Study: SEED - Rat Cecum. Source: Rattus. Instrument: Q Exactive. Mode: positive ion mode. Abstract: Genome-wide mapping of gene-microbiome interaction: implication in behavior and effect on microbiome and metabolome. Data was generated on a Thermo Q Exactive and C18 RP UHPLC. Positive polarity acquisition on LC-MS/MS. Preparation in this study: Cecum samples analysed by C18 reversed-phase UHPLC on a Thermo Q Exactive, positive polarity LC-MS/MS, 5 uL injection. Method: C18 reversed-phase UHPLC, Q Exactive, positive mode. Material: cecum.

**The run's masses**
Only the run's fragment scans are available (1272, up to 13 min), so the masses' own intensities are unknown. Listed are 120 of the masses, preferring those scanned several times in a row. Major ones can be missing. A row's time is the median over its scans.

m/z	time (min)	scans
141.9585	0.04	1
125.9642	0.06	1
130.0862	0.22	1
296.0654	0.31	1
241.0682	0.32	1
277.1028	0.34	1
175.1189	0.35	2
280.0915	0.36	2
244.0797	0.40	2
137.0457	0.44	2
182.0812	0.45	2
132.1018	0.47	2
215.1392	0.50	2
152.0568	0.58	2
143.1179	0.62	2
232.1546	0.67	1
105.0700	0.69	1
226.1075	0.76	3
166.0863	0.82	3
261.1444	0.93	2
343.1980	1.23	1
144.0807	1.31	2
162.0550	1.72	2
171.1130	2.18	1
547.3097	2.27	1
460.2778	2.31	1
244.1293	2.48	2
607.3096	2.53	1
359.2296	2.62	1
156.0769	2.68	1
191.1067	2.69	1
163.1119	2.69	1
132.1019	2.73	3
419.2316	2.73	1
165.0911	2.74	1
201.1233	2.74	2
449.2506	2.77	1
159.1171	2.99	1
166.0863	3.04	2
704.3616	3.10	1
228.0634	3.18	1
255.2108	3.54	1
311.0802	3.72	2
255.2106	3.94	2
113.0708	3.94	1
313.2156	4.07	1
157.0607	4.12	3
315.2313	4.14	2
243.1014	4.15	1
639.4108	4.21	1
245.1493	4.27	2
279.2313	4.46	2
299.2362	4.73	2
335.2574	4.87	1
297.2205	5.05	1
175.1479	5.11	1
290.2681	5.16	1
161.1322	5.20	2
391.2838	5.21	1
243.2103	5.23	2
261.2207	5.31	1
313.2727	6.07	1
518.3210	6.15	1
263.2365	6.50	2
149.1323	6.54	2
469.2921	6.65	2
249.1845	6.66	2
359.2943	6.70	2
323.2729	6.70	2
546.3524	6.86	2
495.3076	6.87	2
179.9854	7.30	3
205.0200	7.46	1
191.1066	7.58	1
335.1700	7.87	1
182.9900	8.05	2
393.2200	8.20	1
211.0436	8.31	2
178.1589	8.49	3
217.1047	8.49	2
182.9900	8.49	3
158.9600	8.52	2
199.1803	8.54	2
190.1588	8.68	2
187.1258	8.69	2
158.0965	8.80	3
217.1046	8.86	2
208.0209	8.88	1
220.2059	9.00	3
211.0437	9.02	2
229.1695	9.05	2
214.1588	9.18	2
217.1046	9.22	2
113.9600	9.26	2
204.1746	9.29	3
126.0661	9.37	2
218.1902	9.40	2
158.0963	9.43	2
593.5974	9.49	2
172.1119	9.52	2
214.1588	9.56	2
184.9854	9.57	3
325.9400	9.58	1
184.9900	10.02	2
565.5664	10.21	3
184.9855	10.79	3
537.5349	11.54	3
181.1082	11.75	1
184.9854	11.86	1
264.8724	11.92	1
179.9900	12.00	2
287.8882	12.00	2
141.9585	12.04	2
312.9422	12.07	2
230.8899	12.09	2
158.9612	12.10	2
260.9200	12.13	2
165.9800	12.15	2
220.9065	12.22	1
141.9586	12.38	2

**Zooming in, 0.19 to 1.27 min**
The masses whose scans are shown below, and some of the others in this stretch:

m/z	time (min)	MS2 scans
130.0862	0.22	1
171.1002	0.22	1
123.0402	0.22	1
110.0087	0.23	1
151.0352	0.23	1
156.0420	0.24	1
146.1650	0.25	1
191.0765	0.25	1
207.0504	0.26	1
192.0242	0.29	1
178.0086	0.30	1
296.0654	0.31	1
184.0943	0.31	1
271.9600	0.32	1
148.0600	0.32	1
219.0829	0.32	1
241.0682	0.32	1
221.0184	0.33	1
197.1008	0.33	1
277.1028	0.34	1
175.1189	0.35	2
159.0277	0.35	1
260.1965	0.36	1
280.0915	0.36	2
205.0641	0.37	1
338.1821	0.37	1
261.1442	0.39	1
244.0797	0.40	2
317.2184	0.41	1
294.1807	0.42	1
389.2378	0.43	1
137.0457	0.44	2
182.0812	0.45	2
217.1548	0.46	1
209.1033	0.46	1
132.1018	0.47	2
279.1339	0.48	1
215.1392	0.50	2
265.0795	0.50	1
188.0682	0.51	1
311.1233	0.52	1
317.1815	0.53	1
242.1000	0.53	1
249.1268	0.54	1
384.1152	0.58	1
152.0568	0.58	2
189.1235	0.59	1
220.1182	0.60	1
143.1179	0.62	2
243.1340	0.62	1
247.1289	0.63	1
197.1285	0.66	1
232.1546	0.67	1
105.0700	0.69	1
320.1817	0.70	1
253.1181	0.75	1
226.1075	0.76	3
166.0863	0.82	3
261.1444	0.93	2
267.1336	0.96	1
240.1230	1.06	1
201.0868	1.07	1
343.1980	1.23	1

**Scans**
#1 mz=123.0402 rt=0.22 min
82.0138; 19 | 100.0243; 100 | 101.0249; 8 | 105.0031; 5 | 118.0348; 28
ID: Probably not a sample metabolite as such: magnesium adduct ion, MgC4H7N2O+. Estimated probability 0.89.

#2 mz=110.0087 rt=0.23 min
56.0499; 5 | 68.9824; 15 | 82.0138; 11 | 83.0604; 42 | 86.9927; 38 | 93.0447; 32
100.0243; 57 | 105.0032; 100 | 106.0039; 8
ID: Probably not a sample metabolite as such: magnesium adduct ion, MgC3H4NO2+. Estimated probability 0.80.

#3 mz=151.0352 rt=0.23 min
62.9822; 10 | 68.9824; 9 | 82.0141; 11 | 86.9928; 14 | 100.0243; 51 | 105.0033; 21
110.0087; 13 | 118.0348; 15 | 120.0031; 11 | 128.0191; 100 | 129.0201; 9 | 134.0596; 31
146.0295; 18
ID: Probably not a sample metabolite as such: magnesium adduct ion, MgC5H7N2O2+. Estimated probability 0.65.

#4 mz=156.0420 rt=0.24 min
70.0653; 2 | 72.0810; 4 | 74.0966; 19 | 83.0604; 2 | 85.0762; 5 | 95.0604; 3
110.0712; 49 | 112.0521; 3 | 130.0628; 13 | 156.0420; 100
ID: Likely inorganic or metal-containing ion. This scan alone may not settle the call. Estimated probability 0.78.

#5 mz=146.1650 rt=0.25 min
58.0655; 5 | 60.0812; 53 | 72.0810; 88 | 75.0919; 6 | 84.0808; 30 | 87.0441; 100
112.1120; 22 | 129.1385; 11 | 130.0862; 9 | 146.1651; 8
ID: Composition C7H20N3+; not identified further.

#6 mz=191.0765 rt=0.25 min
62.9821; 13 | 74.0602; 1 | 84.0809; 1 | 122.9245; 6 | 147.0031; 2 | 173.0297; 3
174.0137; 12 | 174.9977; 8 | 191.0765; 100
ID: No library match. No confident formula.

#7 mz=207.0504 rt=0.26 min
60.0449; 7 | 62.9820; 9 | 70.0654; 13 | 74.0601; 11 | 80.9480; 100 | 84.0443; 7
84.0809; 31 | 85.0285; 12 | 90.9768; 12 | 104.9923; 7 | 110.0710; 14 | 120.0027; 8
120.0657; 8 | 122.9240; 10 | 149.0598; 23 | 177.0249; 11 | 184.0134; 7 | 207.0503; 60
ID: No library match. No confident formula. By mass alone: 110.0710 C5H8N3+, 85.0285 C4H5O2+, 84.0443 C4H6NO+, 60.0449 C2H6NO+.

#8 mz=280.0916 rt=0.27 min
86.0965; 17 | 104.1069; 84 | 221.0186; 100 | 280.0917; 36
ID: Glycero-3-phosphocholine, C[N+](C)(C)CCOP(=O)([O-])OCC(O)CO; C8H20NO6P, [M+Na]+. No standard was run. Estimated probability 0.98.
Structure candidates for C8H20NO6P [M+Na]+, most likely first:
  Glycero-3-phosphocholine, C[N+](C)(C)CCOP(=O)([O-])OCC(O)CO, p=0.98
  other, p=0.02
Assigned peaks:
  280.0917 = C8H20NNaO6P+ (precursor)
  221.0186 = C5H11NaO6P+ (piece *CCOP(=O)([O-])OCC(O)CO)
  104.1069 = C5H14NO+ choline
  86.0965 = C5H12N+

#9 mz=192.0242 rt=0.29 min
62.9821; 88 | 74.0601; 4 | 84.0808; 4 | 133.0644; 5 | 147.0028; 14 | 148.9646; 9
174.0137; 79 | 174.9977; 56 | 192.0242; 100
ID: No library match. No confident formula. Losses from the precursor: NH3 to 174.9977, H2O to 174.0137, CH3NO to 147.0028, C5H7NO3 to 62.9821.

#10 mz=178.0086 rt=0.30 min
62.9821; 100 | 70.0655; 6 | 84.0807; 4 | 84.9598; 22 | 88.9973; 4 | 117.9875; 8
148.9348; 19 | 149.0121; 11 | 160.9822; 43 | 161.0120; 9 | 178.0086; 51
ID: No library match. No confident formula. Losses from the precursor: NH3 to 160.9822.

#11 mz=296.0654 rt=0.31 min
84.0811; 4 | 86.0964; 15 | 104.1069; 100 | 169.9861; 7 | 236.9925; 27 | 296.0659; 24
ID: Appears at about the same time as scan 8, and together they fit one molecule, C8H20NO6P, as [M+Na]+ there and [M+K]+ here. [M+K]+ of C8H20NO6P, probably Glycero-3-phosphocholine, C[N+](C)(C)CCOP(=O)([O-])OCC(O)CO. Estimated probability 0.79.
Structure candidates for C8H20NO6P [M+K]+, most likely first:
  Glycero-3-phosphocholine, C[N+](C)(C)CCOP(=O)([O-])OCC(O)CO, p=0.79
  other, p=0.21
Assigned peaks:
  296.0659 = C8H20KNO6P+ (precursor)
  236.9925 = C5H11KO6P+ (piece *CCOP(=O)([O-])OCC(O)CO)
  104.1069 = C5H14NO+ choline
  86.0964 = C5H12N+
  84.0811 = C5H10N+

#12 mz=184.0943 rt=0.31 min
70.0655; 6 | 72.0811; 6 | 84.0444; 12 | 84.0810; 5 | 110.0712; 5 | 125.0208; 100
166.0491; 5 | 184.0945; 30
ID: [M+Na]+ of C7H15NO3; best candidate, uncertain: Carnitine, C[N+](C)(C)CC(O)CC(=O)O. Estimated probability 0.57.
Structure candidates for C7H16NO3 [M+Na]+, most likely first:
  Carnitine, C[N+](C)(C)CC(O)CC(=O)O, p=0.57
  other, p=0.43
Assigned peaks:
  184.0945 = C7H15NNaO3+ (precursor)
  125.0208 = C4H6NaO3+ (loss of C3H9N)
  84.0810 = C5H10N+
  84.0444 = C4H6NO+
  72.0811 = C4H10N+
  70.0655 = C4H8N+

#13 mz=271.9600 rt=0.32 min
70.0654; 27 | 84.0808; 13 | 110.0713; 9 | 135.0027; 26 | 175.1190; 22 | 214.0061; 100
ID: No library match. No confident formula. By mass alone: 70.0654 C4H8N+.

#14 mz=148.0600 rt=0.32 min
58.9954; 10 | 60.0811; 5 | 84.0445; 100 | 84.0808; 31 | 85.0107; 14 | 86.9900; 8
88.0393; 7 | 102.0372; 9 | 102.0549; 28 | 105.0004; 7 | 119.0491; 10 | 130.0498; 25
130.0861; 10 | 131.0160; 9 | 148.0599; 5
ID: glutamic acid, NC(CCC(=O)O)C(=O)O; C5H9NO4, [M+H]+. No standard was run. Estimated probability 0.93. Class: Carboxylic acids and derivatives.
Structure candidates for C5H9NO4 [M+H]+, most likely first:
  glutamic acid, NC(CCC(=O)O)C(=O)O, p=0.93
  other, p=0.07
Assigned peaks:
  148.0599 = C5H10NO4+ (precursor)
  130.0498 = C5H8NO3+ (loss of H2O)
  102.0549 = C4H8NO2+ (loss of CH2O2)
  88.0393 = C3H6NO2+ (loss of C2H4O2)
  84.0445 = C4H6NO+ (loss of CH2O2 + H2O)
  60.0811 = C3H10N+ (loss of C2O4)

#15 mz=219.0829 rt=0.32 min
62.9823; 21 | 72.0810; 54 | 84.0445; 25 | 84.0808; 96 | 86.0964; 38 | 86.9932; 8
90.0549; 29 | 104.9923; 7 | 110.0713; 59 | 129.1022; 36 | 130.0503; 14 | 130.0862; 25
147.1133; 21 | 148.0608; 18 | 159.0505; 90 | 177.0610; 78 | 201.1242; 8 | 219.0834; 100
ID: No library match. No confident formula.

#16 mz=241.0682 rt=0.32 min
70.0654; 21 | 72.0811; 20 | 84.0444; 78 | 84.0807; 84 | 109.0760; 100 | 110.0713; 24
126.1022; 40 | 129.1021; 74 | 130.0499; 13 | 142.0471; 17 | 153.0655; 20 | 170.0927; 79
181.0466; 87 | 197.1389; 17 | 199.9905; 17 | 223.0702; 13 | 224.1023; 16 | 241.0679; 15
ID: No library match. No confident formula. Losses from the precursor: C2H4O2 to 181.0466. By mass alone: 130.0499 C5H8NO3+, 110.0713 C5H8N3+, 109.0760 C6H9N2+, 84.0444 C4H6NO+, 70.0654 C4H8N+.

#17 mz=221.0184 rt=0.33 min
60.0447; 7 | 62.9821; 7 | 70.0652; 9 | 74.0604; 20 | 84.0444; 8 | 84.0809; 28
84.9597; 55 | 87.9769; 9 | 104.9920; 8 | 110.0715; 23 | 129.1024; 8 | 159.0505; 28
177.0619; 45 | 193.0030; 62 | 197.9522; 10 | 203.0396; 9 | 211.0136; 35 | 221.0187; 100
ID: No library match. No confident formula.

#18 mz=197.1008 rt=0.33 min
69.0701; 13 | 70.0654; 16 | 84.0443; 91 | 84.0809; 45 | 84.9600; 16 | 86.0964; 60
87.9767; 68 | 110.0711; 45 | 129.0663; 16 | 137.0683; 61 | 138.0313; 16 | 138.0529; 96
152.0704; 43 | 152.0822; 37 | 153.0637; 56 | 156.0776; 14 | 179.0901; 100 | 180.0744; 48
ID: [M+Na]+ of C6H14N4O2, probably Arginine, NC(N)=NCCCC(N)C(=O)O. Estimated probability 0.88. Class: Carboxylic acids and derivatives.
Structure candidates for C6H14N4O2 [M+Na]+, most likely first:
  Arginine, NC(N)=NCCCC(N)C(=O)O, p=0.88
  other, p=0.12
Assigned peaks:
  180.0744 = C6H11N3NaO2+ (loss of NH3)
  179.0901 = C6H12N4NaO+ (loss of H2O)
  156.0776 = C6H10N3O2+
  153.0637 = C5H10N2NaO2+ (loss of CH4N2)
  138.0529 = C5H9NNaO2+ (loss of CH5N3)
  137.0683 = C5H10N2NaO+ (loss of CH4N2O)
  129.0663 = C5H9N2O2+ (loss of CH5N2Na)
  110.0711 = C5H8N3+
  86.0964 = C5H12N+
  84.0809 = C5H10N+
  84.0443 = C4H6NO+
  70.0654 = C4H8N+

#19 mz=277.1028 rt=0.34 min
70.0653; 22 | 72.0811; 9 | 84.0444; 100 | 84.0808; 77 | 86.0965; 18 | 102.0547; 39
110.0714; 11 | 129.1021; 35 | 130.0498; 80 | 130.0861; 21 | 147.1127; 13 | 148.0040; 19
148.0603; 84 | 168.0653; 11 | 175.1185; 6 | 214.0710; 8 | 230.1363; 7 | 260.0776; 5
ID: [M+H]+ of C10H16N2O7, probably .gamma.-Glutamyl-L-glutamic Acid, NC(CCC(=O)NC(CCC(=O)O)C(=O)O)C(=O)O. Estimated probability 0.76.
Structure candidates for C10H16N2O7 [M+H]+, most likely first:
  .gamma.-Glutamyl-L-glutamic Acid, NC(CCC(=O)NC(CCC(=O)O)C(=O)O)C(=O)O, p=0.76
  Glu-glu, NC(CCC(=O)O)C(=O)NC(CCC(=O)O)C(=O)O, p=0.05
  other, p=0.19
Assigned peaks:
  214.0710 = C9H12NO5+ (loss of CH5NO2)
  168.0653 = C8H10NO3+
  148.0603 = C5H10NO4+ (piece *NC(CCC(=O)O)C(=O)O)
  147.1127 = C6H15N2O2+
  130.0861 = C6H12NO2+
  130.0498 = C5H8NO3+ (piece *C(=O)CCC(N)C(=O)O)
  129.1021 = C6H13N2O+
  102.0547 = C4H8NO2+ (piece *CCC(N)C(=O)O)
  86.0965 = C5H12N+
  84.0808 = C5H10N+
  84.0444 = C4H6NO+
  72.0811 = C4H10N+
  70.0653 = C4H8N+

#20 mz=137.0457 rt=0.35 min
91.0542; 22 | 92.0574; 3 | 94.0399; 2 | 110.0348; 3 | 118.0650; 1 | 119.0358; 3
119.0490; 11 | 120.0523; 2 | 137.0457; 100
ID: Composition C5H5N4O+; not identified further.

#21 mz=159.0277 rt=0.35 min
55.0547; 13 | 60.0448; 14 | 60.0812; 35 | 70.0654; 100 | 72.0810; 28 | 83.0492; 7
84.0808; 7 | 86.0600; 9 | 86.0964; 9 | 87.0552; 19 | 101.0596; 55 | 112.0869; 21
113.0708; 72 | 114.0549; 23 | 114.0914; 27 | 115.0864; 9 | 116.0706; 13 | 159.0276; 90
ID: Composition C5H4N4NaO+; not identified further. May be an in-source fragment. Much of the strong signal is not assigned to this ion.

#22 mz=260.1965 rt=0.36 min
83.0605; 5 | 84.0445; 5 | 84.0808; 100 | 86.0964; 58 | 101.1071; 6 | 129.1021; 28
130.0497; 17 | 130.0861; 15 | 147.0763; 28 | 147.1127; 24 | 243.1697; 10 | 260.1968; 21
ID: C12H26N3O3+; most likely C12H25N3O3 as [M+H]+. No structure assigned. Estimated probability 0.99. Class: Carboxylic acids and derivatives.
Structure candidates for C12H25N3O3 [M+H]+, most likely first:
  Lysyl-Isoleucine, CCC(C)C(NC(=O)C(N)CCCCN)C(=O)O, p=0.09
  isoleucyl-lysine, CCC(C)C(N)C(=O)NC(CCCCN)C(=O)O, p=0.05
  H-Lys-Leu-OH, CC(C)CC(NC(=O)C(N)CCCCN)C(=O)O, p=0.05
  6-amino-2-(2-aminohexanoylamino)hexanoic acid, CCCCC(N)C(=O)NC(CCCCN)C(=O)O, p=0.03
  other, p=0.78
Assigned peaks:
  260.1968 = C12H26N3O3+ (precursor)
  243.1697 = C12H23N2O3+ (loss of NH3)
  147.1127 = C6H15N2O2+
  147.0763 = C5H11N2O3+
  130.0861 = C6H12NO2+
  130.0497 = C5H8NO3+
  129.1021 = C6H13N2O+
  101.1071 = C5H13N2+
  86.0964 = C5H12N+
  84.0808 = C5H10N+
  84.0445 = C4H6NO+
  83.0605 = C4H7N2+

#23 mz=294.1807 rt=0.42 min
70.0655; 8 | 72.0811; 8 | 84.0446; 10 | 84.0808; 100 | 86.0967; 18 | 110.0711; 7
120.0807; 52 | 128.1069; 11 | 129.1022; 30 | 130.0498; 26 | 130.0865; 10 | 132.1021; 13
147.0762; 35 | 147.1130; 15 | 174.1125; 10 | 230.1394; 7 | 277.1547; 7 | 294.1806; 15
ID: Composition C15H24N3O3+; not identified further. Estimated probability 1.00. Class: Carboxylic acids and derivatives.
Assigned peaks:
  294.1806 = C15H24N3O3+ (precursor)
  277.1547 = C15H21N2O3+ (loss of NH3)
  174.1125 = C8H16NO3+
  147.1130 = C6H15N2O2+
  147.0762 = C5H11N2O3+
  132.1021 = C6H14NO2+
  130.0865 = C6H12NO2+
  130.0498 = C5H8NO3+
  129.1022 = C6H13N2O+
  128.1069 = C7H14NO+
  120.0807 = C8H10N+
  110.0711 = C5H8N3+
  86.0967 = C5H12N+
  84.0808 = C5H10N+
  84.0446 = C4H6NO+
  72.0811 = C4H10N+
  70.0655 = C4H8N+

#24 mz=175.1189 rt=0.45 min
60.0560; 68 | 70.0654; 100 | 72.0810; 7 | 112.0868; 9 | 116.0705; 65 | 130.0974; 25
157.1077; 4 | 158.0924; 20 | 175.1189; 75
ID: Comes out with scan 18, and together they fit one molecule, C6H14N4O2, as [M+Na]+ there and [M+H]+ here. Level 2: Arginine | C6H14N4O2 | [M+H]+ | N=C(N)NCCCC(N)C(=O)O. Belongs to Carboxylic acids and derivatives.
Assigned peaks:
  175.1189 = C6H15N4O2+ (precursor)
  158.0924 = C6H12N3O2+ (loss of NH3)
  157.1077 = C6H13N4O+ (loss of H2O)
  130.0974 = C5H12N3O+ (loss of CH3NO)
  116.0705 = C5H10NO2+ (piece *CCCC(N)C(=O)O)
  112.0868 = C5H10N3+ (loss of CH5NO2)
  72.0810 = C4H10N+
  70.0654 = C4H8N+

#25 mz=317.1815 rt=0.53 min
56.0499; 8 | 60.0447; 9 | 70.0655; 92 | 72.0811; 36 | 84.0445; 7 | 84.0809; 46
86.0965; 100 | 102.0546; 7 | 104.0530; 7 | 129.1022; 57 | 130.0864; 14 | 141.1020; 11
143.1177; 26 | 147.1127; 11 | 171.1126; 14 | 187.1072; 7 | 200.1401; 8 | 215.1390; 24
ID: C13H25N4O5+; most likely C13H24N4O5 as [M+H]+. No structure assigned. Estimated probability 0.96.
Assigned peaks:
  215.1390 = C10H19N2O3+
  200.1401 = C9H18N3O2+
  187.1072 = C8H15N2O3+
  171.1126 = C8H15N2O2+
  147.1127 = C6H15N2O2+
  143.1177 = C7H15N2O+
  141.1020 = C7H13N2O+
  130.0864 = C6H12NO2+
  129.1022 = C6H13N2O+
  102.0546 = C4H8NO2+
  86.0965 = C5H12N+
  84.0809 = C5H10N+
  84.0445 = C4H6NO+
  72.0811 = C4H10N+
  70.0655 = C4H8N+
  60.0447 = C2H6NO+
  56.0499 = C3H6N+

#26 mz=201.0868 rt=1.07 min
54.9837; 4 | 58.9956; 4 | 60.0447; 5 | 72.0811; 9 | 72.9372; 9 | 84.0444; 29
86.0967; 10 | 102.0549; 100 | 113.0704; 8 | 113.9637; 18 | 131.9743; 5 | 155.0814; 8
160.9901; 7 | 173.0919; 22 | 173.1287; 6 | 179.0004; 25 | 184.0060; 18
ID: Composition C8H13N2O4+; not identified further. Estimated probability 1.00. Class: Carboxylic acids and derivatives.
Assigned peaks:
  173.0919 = C7H13N2O3+ (loss of CO)
  155.0814 = C7H11N2O2+ (loss of CH2O2)
  113.0704 = C5H9N2O+ (loss of C3H4O3)
  102.0549 = C4H8NO2+ (loss of C4H5NO2)
  86.0967 = C5H12N+
  84.0444 = C4H6NO+
  72.0811 = C4H10N+
  60.0447 = C2H6NO+

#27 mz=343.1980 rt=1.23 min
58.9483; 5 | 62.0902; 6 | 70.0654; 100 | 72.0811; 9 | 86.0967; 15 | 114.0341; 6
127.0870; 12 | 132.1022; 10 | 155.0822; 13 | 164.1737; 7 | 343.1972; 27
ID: C15H27N4O5+; most likely C15H26N4O5 as [M+H]+. No structure assigned. Estimated probability 0.94. Class: Polypeptides.
Structure candidates for C15H26N4O5 [M+H]+, most likely first:
  CC(NC(=O)C1CCCN1C(=O)CNC(=O)C(N)C(C)C)C(=O)O (in silico), p=0.23
  other, p=0.77
Assigned peaks:
  343.1972 = C15H27N4O5+ (precursor)
  155.0822 = C7H11N2O2+
  132.1022 = C6H14NO2+
  127.0870 = C6H11N2O+
  86.0967 = C5H12N+
  72.0811 = C4H10N+
  70.0654 = C4H8N+

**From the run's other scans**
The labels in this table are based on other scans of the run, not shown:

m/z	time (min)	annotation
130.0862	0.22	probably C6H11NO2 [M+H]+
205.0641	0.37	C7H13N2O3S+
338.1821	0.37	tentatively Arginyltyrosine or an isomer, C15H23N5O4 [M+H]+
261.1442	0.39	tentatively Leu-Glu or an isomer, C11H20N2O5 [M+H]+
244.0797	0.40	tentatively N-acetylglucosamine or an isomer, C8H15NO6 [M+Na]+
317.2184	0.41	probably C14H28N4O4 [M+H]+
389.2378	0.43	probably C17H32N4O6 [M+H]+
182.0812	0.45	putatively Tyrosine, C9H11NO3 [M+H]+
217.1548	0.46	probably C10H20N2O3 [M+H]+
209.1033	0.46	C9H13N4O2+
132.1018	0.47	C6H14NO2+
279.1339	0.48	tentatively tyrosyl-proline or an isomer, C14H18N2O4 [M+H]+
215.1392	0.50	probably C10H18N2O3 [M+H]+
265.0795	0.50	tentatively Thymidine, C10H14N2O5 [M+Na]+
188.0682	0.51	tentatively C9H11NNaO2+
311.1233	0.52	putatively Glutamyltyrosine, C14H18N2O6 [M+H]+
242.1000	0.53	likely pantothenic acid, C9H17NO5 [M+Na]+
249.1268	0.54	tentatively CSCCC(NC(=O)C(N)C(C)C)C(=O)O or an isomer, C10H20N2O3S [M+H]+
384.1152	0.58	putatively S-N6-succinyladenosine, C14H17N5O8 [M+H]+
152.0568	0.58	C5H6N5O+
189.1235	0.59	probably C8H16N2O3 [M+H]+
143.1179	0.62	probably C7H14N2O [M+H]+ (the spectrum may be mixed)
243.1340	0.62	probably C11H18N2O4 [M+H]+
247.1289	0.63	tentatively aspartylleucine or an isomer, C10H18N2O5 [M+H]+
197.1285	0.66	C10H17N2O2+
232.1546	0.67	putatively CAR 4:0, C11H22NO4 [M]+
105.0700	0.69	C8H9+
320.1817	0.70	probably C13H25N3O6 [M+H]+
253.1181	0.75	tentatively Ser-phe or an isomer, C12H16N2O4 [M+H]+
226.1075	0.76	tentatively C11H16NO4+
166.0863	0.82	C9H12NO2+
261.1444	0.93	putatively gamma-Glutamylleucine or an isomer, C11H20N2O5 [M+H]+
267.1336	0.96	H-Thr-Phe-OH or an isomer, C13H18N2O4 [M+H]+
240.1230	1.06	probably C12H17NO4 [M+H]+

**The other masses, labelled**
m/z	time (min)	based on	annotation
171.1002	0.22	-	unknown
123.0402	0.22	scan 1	probably a magnesium adduct ion
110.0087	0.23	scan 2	probably a magnesium adduct ion
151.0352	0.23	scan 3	probably a magnesium adduct ion
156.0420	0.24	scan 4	probably an inorganic or metal-containing ion
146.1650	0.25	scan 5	probably C7H20N3+
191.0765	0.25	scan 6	unknown
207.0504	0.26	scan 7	unknown
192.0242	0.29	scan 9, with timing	probably [M+2Na-H]+ of the molecule that gives 148.0600 (glutamic acid)
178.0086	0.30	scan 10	unknown
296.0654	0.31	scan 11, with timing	probably [M+K]+ of the molecule that gives 280.0915 (Glycero-3-phosphocholine)
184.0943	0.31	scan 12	tentatively Carnitine, C7H15NO3 [M+Na]+
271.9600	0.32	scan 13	unknown
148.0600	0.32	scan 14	glutamic acid, C5H9NO4 [M+H]+
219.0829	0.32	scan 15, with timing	probably [M+2Na-H]+ of the molecule that gives 175.1189 (putatively Arginine)
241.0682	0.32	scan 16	unknown
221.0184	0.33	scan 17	unknown
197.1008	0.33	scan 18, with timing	probably [M+Na]+ of the molecule that gives 175.1189 (putatively Arginine)
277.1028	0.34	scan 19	likely .gamma.-Glutamyl-L-glutamic Acid, C10H16N2O7 [M+H]+
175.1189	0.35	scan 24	putatively Arginine, C6H14N4O2 [M+H]+
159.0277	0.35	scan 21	probably C5H4N4NaO+ (the spectrum may be mixed)
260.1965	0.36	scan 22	probably C12H25N3O3 [M+H]+
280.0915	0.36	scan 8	Glycero-3-phosphocholine, C8H20NO6P [M+Na]+
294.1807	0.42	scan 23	C15H24N3O3+
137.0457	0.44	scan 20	probably C5H5N4O+
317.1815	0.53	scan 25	probably C13H24N4O5 [M+H]+
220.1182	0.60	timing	probably [M+H]+ of the molecule that gives 242.1000 (likely pantothenic acid)
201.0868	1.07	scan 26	C8H13N2O4+
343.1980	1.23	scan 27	probably C15H26N4O5 [M+H]+

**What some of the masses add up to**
- At 0.32 min, 2 masses probably come from one molecule, glutamic acid (C5H9NO4): 148.0600 [M+H]+ and 192.0242 [M+2Na-H]+.
- At 0.35 min, 3 masses probably come from one molecule, putatively Arginine (C6H14N4O2): 175.1189 [M+H]+, 197.1008 [M+Na]+ and 219.0829 [M+2Na-H]+.
- At 0.36 min, 2 masses probably come from one molecule, Glycero-3-phosphocholine (C8H20NO6P): 280.0915 [M+Na]+ and 296.0654 [M+K]+.
- At 0.53 min, 2 masses probably come from one molecule, likely pantothenic acid (C9H17NO5): 242.1000 [M+Na]+ and 220.1182 [M+H]+.